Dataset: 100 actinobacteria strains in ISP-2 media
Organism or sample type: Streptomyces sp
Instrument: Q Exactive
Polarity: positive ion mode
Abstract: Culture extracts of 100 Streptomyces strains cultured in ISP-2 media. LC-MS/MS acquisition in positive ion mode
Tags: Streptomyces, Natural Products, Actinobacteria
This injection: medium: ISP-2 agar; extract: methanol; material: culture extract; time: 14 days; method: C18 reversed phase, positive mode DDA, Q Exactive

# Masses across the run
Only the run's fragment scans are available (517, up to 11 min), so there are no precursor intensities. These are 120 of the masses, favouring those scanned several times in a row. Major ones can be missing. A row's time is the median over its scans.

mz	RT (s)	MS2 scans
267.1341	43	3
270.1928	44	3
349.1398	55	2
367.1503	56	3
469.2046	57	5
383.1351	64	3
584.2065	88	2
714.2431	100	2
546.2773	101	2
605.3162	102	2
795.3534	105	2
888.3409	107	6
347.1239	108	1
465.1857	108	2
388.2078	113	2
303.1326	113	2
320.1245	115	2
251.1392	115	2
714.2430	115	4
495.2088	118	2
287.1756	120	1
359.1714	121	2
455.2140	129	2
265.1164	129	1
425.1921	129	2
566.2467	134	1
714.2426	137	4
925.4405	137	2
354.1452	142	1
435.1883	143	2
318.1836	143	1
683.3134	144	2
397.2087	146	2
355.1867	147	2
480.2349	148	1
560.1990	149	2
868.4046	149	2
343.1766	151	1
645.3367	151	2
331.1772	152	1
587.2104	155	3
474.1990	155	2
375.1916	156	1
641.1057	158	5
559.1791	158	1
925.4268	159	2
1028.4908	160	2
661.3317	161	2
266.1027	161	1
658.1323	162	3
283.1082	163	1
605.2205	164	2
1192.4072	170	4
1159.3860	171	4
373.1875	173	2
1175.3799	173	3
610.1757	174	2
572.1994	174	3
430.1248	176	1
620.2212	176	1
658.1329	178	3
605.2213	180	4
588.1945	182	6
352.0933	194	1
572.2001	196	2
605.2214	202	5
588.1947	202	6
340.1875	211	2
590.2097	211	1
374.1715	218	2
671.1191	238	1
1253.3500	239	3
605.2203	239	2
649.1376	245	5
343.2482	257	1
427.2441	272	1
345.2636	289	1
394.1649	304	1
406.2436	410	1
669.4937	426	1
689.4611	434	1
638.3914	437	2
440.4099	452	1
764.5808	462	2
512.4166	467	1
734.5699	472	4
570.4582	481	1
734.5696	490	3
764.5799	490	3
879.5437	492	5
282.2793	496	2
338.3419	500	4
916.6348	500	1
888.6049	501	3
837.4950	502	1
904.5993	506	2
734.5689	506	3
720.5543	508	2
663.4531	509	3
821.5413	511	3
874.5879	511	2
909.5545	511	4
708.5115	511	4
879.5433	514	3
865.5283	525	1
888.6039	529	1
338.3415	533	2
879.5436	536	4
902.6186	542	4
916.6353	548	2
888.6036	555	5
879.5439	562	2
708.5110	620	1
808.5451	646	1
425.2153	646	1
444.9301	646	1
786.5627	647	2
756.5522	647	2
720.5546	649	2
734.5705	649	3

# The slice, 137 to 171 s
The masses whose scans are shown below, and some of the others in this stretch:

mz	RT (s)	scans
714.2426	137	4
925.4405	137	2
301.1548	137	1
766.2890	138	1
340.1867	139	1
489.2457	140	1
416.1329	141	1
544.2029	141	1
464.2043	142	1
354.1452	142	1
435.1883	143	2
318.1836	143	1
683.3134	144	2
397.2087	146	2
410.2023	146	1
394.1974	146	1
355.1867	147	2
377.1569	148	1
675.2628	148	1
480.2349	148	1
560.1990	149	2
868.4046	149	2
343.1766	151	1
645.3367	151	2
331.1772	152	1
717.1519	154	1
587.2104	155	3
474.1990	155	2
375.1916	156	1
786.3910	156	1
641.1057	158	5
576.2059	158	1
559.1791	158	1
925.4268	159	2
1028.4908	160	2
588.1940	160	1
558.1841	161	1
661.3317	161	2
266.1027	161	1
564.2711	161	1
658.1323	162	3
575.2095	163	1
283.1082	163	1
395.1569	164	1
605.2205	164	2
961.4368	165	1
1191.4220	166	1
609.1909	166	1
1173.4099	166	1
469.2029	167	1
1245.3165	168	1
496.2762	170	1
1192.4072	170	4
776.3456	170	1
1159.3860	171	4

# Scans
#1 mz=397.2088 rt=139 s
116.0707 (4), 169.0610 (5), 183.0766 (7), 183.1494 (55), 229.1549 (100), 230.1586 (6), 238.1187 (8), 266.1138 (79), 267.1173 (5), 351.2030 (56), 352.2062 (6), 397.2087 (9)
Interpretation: C18H29N4O6+; most likely C18H28N4O6 as [M+H]+. No structure assigned. Confidence 0.96.
Chance of each structure for C18H28N4O6 [M+H]+: CCC(C)C(NC(=O)C1CCCN1C(=O)CNC(=O)C1CCC(=O)N1)C(=O)O (in silico), p=18%; CC(C)CC(NC(=O)C1CCCN1C(=O)CNC(=O)C1CCC(=O)N1)C(=O)O (in silico), p=5%; not listed, p=77%
Peaks: m/z 116.0707 C5H10NO2+; m/z 169.0610 C7H9N2O3+; m/z 183.0766 C8H11N2O3+; m/z 183.1494 C10H19N2O+; m/z 229.1549 C11H21N2O3+; m/z 238.1187 C11H16N3O3+; m/z 266.1138 C12H16N3O4+; m/z 351.2030 C17H27N4O4+; m/z 397.2087 C18H29N4O6+ (precursor)

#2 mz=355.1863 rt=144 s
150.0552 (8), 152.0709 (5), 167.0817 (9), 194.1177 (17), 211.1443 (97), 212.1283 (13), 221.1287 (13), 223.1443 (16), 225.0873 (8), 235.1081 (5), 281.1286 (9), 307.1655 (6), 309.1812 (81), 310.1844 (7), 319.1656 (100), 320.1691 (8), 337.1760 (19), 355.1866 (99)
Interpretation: C17H27N2O6+; most likely C17H26N2O6 as [M+H]+. No structure assigned. Confidence 0.82.
Chance of each structure for C17H26N2O6 [M+H]+: CC(C)CC1C(=O)N2CCCC2C2(O)OC(C(=O)O)(C(C)C)C(=O)N12, p=43%; CC(C)(CO)C(O)C(=O)NCCC(=O)NCCc1ccc(O)c(O)c1, p=3%; not listed, p=54%
Peaks: m/z 150.0552 C8H8NO2+; m/z 152.0709 C8H10NO2+; m/z 167.0817 C8H11N2O2+; m/z 194.1177 C11H16NO2+; m/z 211.1443 C11H19N2O2+; m/z 212.1283 C11H18NO3+; m/z 221.1287 C12H17N2O2+; m/z 223.1443 C12H19N2O2+; m/z 225.0873 C10H13N2O4+; m/z 235.1081 C12H15N2O3+; m/z 307.1655 C16H23N2O4+; m/z 309.1812 C16H25N2O4+; m/z 319.1656 C17H23N2O4+; m/z 337.1760 C17H25N2O5+; m/z 355.1866 C17H27N2O6+ (precursor)

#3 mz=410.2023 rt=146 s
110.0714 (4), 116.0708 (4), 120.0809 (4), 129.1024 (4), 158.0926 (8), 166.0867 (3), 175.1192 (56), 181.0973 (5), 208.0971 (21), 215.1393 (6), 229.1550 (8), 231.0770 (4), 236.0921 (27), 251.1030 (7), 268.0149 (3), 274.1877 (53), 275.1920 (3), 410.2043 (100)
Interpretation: Fragments with one fitting formula: 129.1024 C6H13N2O+, 120.0809 C8H10N+, 116.0708 C5H10NO2+. Ranked ion formulas (unconfirmed): C18H28N5O6+, score 0.11.

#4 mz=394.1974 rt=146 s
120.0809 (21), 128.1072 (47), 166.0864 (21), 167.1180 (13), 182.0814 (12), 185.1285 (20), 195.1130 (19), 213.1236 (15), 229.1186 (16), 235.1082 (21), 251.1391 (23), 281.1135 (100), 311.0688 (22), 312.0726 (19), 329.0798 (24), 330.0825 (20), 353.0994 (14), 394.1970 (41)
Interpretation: C19H28N3O6+; most likely C19H27N3O6 as [M+H]+. No structure assigned. Confidence 0.93.
Peaks: m/z 120.0809 C8H10N+; m/z 128.1072 C7H14NO+; m/z 166.0864 C9H12NO2+; m/z 167.1180 C9H15N2O+; m/z 182.0814 C9H12NO3+; m/z 185.1285 C9H17N2O2+; m/z 195.1130 C10H15N2O2+; m/z 213.1236 C10H17N2O3+; m/z 229.1186 C10H17N2O4+; m/z 235.1082 C12H15N2O3+; m/z 251.1391 C13H19N2O3+; m/z 281.1135 C13H17N2O5+; m/z 394.1970 C19H28N3O6+ (precursor)

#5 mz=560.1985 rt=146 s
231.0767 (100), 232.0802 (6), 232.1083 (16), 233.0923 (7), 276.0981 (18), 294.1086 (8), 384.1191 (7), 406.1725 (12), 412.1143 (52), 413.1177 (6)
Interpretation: Unknown.

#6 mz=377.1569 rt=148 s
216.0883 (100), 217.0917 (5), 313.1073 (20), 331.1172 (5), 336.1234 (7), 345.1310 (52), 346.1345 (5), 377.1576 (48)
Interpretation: Ion formula probably C16H21N6O5+. Confidence 0.61.
Chance of each structure for C16H20N6O5 [M+H]+: COC(=O)NC(CCc1c(C)nc2n(C)c3nc[nH]c3c(=O)n12)C(=O)OC, p=49%; not listed, p=51%
Peaks: m/z 216.0883 C10H10N5O+; m/z 345.1310 C15H17N6O4+; m/z 377.1576 C16H21N6O5+ (precursor)

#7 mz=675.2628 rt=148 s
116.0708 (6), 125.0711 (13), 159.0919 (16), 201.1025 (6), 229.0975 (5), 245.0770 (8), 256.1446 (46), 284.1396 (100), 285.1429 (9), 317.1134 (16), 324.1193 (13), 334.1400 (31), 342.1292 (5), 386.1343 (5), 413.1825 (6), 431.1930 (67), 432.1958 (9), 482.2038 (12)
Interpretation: Ion formula probably C30H39N6O12+. Another ion of the same compound would help confirm this. Confidence 0.63.
Peaks: m/z 116.0708 C5H10NO2+; m/z 125.0711 C6H9N2O+; m/z 159.0919 C10H11N2+; m/z 201.1025 C12H13N2O+; m/z 229.0975 C13H13N2O2+; m/z 256.1446 C15H18N3O+; m/z 284.1396 C16H18N3O2+; m/z 324.1193 C14H18N3O6+; m/z 334.1400 C16H20N3O5+; m/z 386.1343 C19H20N3O6+

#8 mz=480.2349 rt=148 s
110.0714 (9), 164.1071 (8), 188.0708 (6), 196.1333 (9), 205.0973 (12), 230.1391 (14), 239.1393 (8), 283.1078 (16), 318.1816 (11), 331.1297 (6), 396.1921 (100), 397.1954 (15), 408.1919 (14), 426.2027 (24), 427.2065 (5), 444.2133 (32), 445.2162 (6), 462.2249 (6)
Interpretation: Precursor loses 2 H2O to 444.2133, 3 H2O to 426.2027, C6H10O5 to 318.1816. Fragments with one fitting formula: 164.1071 C10H14NO+.

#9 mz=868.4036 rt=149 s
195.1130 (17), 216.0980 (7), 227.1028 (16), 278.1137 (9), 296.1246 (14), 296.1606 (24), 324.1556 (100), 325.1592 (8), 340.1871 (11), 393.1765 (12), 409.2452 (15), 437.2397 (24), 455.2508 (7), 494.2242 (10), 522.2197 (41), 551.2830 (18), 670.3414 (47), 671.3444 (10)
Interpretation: Ion formula probably C37H58N9O15+. A better scan would help confirm this. Confidence 0.77.
Peaks: m/z 195.1130 C10H15N2O2+

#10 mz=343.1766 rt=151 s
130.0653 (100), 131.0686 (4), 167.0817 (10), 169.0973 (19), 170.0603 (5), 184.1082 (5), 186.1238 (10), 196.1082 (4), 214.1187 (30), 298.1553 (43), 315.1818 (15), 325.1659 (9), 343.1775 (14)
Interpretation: C18H23N4O3+; most likely C18H22N4O3 as [M+H]+. No structure assigned. Confidence 0.73.
Peaks: m/z 130.0653 C9H8N+; m/z 167.0817 C8H11N2O2+; m/z 169.0973 C8H13N2O2+; m/z 170.0603 C11H8NO+; m/z 184.1082 C8H14N3O2+; m/z 186.1238 C8H16N3O2+; m/z 196.1082 C9H14N3O2+; m/z 214.1187 C9H16N3O3+; m/z 298.1553 C17H20N3O2+; m/z 315.1818 C17H23N4O2+; m/z 325.1659 C18H21N4O2+; m/z 343.1775 C18H23N4O3+ (precursor)

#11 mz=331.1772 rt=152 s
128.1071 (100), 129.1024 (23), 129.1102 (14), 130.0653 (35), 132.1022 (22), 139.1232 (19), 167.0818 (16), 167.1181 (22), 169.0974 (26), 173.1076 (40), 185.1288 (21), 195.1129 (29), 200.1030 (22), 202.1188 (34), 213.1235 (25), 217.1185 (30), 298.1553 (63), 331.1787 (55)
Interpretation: Fragments with one fitting formula: 173.1076 C11H13N2+, 167.1181 C9H15N2O+, 139.1232 C8H15N2+, 132.1022 C6H14NO2+, 130.0653 C9H8N+, 129.1024 C6H13N2O+, 128.1071 C7H14NO+. Commonly read as 130.0653 (indole methylene), though other structures fit. Ranked ion formulas (unconfirmed): C17H23N4O3+, score 0.16.

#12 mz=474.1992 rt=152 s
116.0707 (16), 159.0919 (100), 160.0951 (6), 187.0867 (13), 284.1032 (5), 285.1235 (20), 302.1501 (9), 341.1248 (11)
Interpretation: C22H28N5O7+; most likely C22H27N5O7 as [M+H]+. No structure assigned. Confidence 1.00. Class: Carboxylic acids and derivatives.
Chance of each structure for C22H27N5O7 [M+H]+: NCC(=O)NC(CC(=O)O)C(=O)NC(Cc1c[nH]c2ccccc12)C(=O)N1CCCC1C(=O)O (in silico), p=22%; not listed, p=78%
Peaks: m/z 116.0707 C5H10NO2+; m/z 159.0919 C10H11N2+; m/z 187.0867 C11H11N2O+; m/z 284.1032 C15H14N3O3+; m/z 285.1235 C16H17N2O3+; m/z 302.1501 C16H20N3O3+; m/z 341.1248 C17H17N4O4+

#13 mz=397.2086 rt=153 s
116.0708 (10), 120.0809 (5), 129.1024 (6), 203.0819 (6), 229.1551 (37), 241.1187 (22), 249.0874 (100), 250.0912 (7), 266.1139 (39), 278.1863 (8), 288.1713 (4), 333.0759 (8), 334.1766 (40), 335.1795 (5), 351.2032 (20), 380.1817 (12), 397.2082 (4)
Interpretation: C18H29N4O6+; most likely C18H28N4O6 as [M+H]+. No structure assigned. Confidence 0.77.
Peaks: m/z 116.0708 C5H10NO2+; m/z 120.0809 C8H10N+; m/z 129.1024 C6H13N2O+; m/z 203.0819 C11H11N2O2+; m/z 229.1551 C11H21N2O3+; m/z 241.1187 C11H17N2O4+; m/z 249.0874 C12H13N2O4+; m/z 266.1139 C12H16N3O4+; m/z 278.1863 C15H24N3O2+; m/z 288.1713 C16H22N3O2+; m/z 334.1766 C17H24N3O4+; m/z 351.2032 C17H27N4O4+; m/z 380.1817 C18H26N3O6+; m/z 397.2082 C18H29N4O6+ (precursor)

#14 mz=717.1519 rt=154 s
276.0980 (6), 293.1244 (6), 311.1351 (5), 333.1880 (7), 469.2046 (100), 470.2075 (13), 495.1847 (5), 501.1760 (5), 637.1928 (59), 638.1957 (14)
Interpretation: Precursor loses SO3 to 637.1928.

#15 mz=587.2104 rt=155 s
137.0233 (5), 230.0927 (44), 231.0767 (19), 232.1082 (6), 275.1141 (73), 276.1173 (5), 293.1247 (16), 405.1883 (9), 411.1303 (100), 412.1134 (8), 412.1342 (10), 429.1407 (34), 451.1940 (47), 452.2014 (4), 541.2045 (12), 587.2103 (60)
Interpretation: Ion formula probably C26H31N6O10+. Confidence 0.60.
Chance of each structure for C26H32N6O11 [M+H-H2O]+: Mirubactin, NC(N)=NCCCC(NC(=O)c1cccc(O)c1O)C(=O)NC(CCCN(C=O)OC(=O)c1cccc(O)c1O)C(=O)O, p=15%; not listed, p=85%
Peaks: m/z 137.0233 C7H5O3+; m/z 230.0927 C12H12N3O2+; m/z 231.0767 C12H11N2O3+; m/z 232.1082 C12H14N3O2+; m/z 412.1134 C20H18N3O7+; m/z 429.1407 C20H21N4O7+; m/z 541.2045 C25H29N6O8+; m/z 587.2103 C26H31N6O10+ (precursor)

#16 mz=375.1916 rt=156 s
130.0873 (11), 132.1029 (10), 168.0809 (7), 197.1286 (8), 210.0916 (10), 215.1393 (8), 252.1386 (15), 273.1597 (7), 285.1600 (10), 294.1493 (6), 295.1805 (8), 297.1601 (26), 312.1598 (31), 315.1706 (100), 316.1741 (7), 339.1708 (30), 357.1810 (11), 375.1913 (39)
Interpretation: C20H27N2O5+; most likely C20H26N2O5 as [M+H]+. No structure assigned. Confidence 0.85.
Peaks: m/z 132.1029 C6H14NO2+; m/z 168.0809 C12H10N+; m/z 197.1286 C10H17N2O2+; m/z 210.0916 C14H12NO+; m/z 215.1393 C10H19N2O3+; m/z 252.1386 C17H18NO+; m/z 273.1597 C16H21N2O2+; m/z 285.1600 C17H21N2O2+; m/z 294.1493 C19H20NO2+; m/z 295.1805 C19H23N2O+; m/z 297.1601 C18H21N2O2+; m/z 312.1598 C19H22NO3+; m/z 315.1706 C18H23N2O3+; m/z 339.1708 C20H23N2O3+; m/z 357.1810 C20H25N2O4+; m/z 375.1913 C20H27N2O5+ (precursor)

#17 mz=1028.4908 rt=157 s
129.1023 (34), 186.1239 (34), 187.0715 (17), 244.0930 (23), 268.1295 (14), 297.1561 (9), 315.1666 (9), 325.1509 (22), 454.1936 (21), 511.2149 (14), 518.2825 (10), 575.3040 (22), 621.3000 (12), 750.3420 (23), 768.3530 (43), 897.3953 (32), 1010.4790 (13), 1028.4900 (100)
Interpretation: Precursor loses H2O to 1010.4790. Fragments with one fitting formula: 129.1023 C6H13N2O+.

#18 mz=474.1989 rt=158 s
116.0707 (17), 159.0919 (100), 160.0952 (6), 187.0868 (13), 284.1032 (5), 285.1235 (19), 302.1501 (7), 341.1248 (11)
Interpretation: C22H28N5O7+; most likely C22H27N5O7 as [M+H]+. No structure assigned. Confidence 1.00.
Chance of each structure for C22H27N5O7 [M+H]+: NCC(=O)NC(CC(=O)O)C(=O)NC(Cc1c[nH]c2ccccc12)C(=O)N1CCCC1C(=O)O (in silico), p=22%; not listed, p=78%
Peaks: m/z 116.0707 C5H10NO2+; m/z 159.0919 C10H11N2+; m/z 187.0868 C11H11N2O+; m/z 284.1032 C15H14N3O3+; m/z 285.1235 C16H17N2O3+; m/z 302.1501 C16H20N3O3+; m/z 341.1248 C17H17N4O4+

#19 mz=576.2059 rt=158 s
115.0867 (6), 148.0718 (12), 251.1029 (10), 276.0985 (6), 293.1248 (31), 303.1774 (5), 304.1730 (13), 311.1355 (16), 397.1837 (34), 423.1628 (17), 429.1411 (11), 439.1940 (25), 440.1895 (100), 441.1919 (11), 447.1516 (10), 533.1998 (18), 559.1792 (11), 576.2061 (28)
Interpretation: C27H31N5NaO8+; most likely C27H31N5O8 as [M+Na]+. No structure assigned. Another ion of the same compound would help confirm this. Confidence 0.71.
Peaks: m/z 115.0867 C5H11N2O+; m/z 148.0718 C4H10N3O3+; m/z 423.1628 C20H24N4NaO5+; m/z 439.1940 C21H28N4NaO5+; m/z 440.1895 C20H27N5NaO5+; m/z 533.1998 C26H30N4NaO7+; m/z 559.1792 C27H28N4NaO8+; m/z 576.2061 C27H31N5NaO8+ (precursor)

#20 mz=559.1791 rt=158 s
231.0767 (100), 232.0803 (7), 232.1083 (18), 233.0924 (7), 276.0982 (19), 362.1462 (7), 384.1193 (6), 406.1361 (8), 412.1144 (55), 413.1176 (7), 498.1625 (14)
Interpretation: Ion formula probably C27H28N4NaO8+. Another ion of the same compound would help confirm this. Confidence 0.72.
Peaks: m/z 231.0767 C12H11N2O3+; m/z 232.1083 C12H14N3O2+; m/z 233.0924 C12H13N2O3+; m/z 362.1462 C19H21N3NaO3+; m/z 406.1361 C20H21N3NaO5+; m/z 498.1625 C26H25N3NaO6+

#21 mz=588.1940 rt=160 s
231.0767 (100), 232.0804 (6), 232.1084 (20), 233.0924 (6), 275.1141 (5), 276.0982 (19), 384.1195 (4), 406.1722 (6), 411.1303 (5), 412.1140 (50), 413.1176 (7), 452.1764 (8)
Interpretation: Ion formula probably C26H30N5O11+. Confidence 0.81. Class: Carboxylic acids and derivatives.
Peaks: m/z 231.0767 C12H11N2O3+; m/z 232.1084 C12H14N3O2+; m/z 233.0924 C12H13N2O3+; m/z 275.1141 C13H15N4O3+; m/z 276.0982 C13H14N3O4+; m/z 384.1195 C19H18N3O6+; m/z 412.1140 C20H18N3O7+; m/z 452.1764 C19H26N5O8+

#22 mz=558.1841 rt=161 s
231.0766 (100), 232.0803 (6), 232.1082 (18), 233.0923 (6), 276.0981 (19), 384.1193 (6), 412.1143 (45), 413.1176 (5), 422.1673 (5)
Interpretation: Ion formula probably C25H28N5O10+. Another ion of the same compound would help confirm this. Confidence 0.80.
Peaks: m/z 231.0766 C12H11N2O3+; m/z 232.1082 C12H14N3O2+; m/z 233.0923 C12H13N2O3+; m/z 276.0981 C13H14N3O4+; m/z 384.1193 C19H18N3O6+; m/z 412.1143 C20H18N3O7+; m/z 422.1673 C18H24N5O7+

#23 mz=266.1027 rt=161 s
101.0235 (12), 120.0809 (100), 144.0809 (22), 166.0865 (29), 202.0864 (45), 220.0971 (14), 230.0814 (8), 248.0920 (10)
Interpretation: Likely N-succinyl-phenylalanine, O=C(O)CCC(=O)NC(Cc1ccccc1)C(=O)O (C13H15NO5, [M+H]+). Confidence 0.74. Class: Carboxylic acids and derivatives.
Chance of each structure for C13H15NO5 [M+H]+: N-succinyl-phenylalanine, O=C(O)CCC(=O)NC(Cc1ccccc1)C(=O)O, p=74%; not listed, p=26%
Peaks: m/z 101.0235 C4H5O3+ from *C(=O)CCC(=O)O; m/z 120.0809 C8H10N+ phenylalanine immonium; m/z 144.0809 C10H10N+; m/z 166.0865 C9H12NO2+ from *NC(Cc1ccccc1)C(=O)O; m/z 202.0864 C12H12NO2+; m/z 220.0971 C12H14NO3+; m/z 230.0814 C13H12NO3+; m/z 248.0920 C13H14NO4+

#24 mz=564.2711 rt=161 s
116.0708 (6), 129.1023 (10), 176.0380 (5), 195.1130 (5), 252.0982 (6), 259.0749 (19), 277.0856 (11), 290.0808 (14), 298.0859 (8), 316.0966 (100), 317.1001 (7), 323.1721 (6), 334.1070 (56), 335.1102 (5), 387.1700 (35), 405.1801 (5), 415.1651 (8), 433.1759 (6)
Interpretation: Fragments with one fitting formula: 129.1023 C6H13N2O+, 116.0708 C5H10NO2+. Ranked ion formulas (unconfirmed): C31H38N3O7+, score 0.19.

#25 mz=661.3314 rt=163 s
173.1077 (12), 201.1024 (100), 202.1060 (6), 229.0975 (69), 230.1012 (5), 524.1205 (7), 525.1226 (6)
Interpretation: Fragments with one fitting formula: 173.1077 C11H13N2+. Ranked ion formulas (unconfirmed): C34H49N2O11+, score 0.14.

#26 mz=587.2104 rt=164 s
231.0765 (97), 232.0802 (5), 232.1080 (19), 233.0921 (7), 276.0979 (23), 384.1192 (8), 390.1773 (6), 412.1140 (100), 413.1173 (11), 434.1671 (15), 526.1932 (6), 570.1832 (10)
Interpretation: Ion formula C26H31N6O10+; adduct and structure open. Another ion of the same compound would help confirm this. Confidence 0.90.
Peaks: m/z 231.0765 C12H11N2O3+; m/z 232.1080 C12H14N3O2+; m/z 233.0921 C12H13N2O3+; m/z 276.0979 C13H14N3O4+; m/z 384.1192 C19H18N3O6+; m/z 412.1140 C20H18N3O7+; m/z 434.1671 C19H24N5O7+; m/z 526.1932 C25H28N5O8+; m/z 570.1832 C26H28N5O10+

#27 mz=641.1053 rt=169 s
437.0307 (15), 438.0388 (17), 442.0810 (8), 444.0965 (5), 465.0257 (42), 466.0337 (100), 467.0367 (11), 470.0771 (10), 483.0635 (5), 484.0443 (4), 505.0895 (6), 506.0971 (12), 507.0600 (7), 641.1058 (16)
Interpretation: Ranked ion formulas (unconfirmed): C32H21N2O13+, score 0.09.

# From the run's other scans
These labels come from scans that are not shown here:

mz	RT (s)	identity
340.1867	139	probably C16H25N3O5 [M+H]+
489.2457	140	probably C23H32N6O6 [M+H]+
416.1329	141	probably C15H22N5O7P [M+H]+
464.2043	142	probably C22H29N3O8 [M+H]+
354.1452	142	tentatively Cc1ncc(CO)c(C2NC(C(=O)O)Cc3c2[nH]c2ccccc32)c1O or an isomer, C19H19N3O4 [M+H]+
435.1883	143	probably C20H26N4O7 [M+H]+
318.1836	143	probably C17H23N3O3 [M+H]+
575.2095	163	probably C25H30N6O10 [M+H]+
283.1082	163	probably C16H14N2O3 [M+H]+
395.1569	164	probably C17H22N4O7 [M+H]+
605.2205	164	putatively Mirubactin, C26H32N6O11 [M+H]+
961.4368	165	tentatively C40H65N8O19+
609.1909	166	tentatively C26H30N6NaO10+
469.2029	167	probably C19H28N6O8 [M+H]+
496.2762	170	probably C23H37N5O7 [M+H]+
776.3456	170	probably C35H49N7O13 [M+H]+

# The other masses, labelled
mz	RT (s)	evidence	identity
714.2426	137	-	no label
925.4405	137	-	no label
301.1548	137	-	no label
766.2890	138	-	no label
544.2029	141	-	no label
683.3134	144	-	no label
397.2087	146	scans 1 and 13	probably C18H28N4O6 [M+H]+
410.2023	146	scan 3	no label
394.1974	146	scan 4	probably C19H27N3O6 [M+H]+
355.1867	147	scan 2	probably C17H26N2O6 [M+H]+
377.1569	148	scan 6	tentatively C16H21N6O5+
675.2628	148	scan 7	tentatively C30H39N6O12+
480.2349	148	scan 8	no label
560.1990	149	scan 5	no label
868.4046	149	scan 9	tentatively C37H58N9O15+
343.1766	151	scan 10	probably C18H22N4O3 [M+H]+
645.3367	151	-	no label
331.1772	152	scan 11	no label
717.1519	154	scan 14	no label
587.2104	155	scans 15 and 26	tentatively C26H31N6O10+
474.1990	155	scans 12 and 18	probably C22H27N5O7 [M+H]+
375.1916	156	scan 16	probably C20H26N2O5 [M+H]+
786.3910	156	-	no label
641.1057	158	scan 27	no label
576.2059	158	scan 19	probably C27H31N5O8 [M+Na]+
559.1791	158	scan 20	tentatively C27H28N4NaO8+
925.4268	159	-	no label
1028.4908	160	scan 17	no label
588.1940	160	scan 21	tentatively C26H30N5O11+
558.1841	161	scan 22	tentatively C25H28N5O10+
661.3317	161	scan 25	no label
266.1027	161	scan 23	likely N-succinyl-phenylalanine, C13H15NO5 [M+H]+
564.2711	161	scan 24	no label
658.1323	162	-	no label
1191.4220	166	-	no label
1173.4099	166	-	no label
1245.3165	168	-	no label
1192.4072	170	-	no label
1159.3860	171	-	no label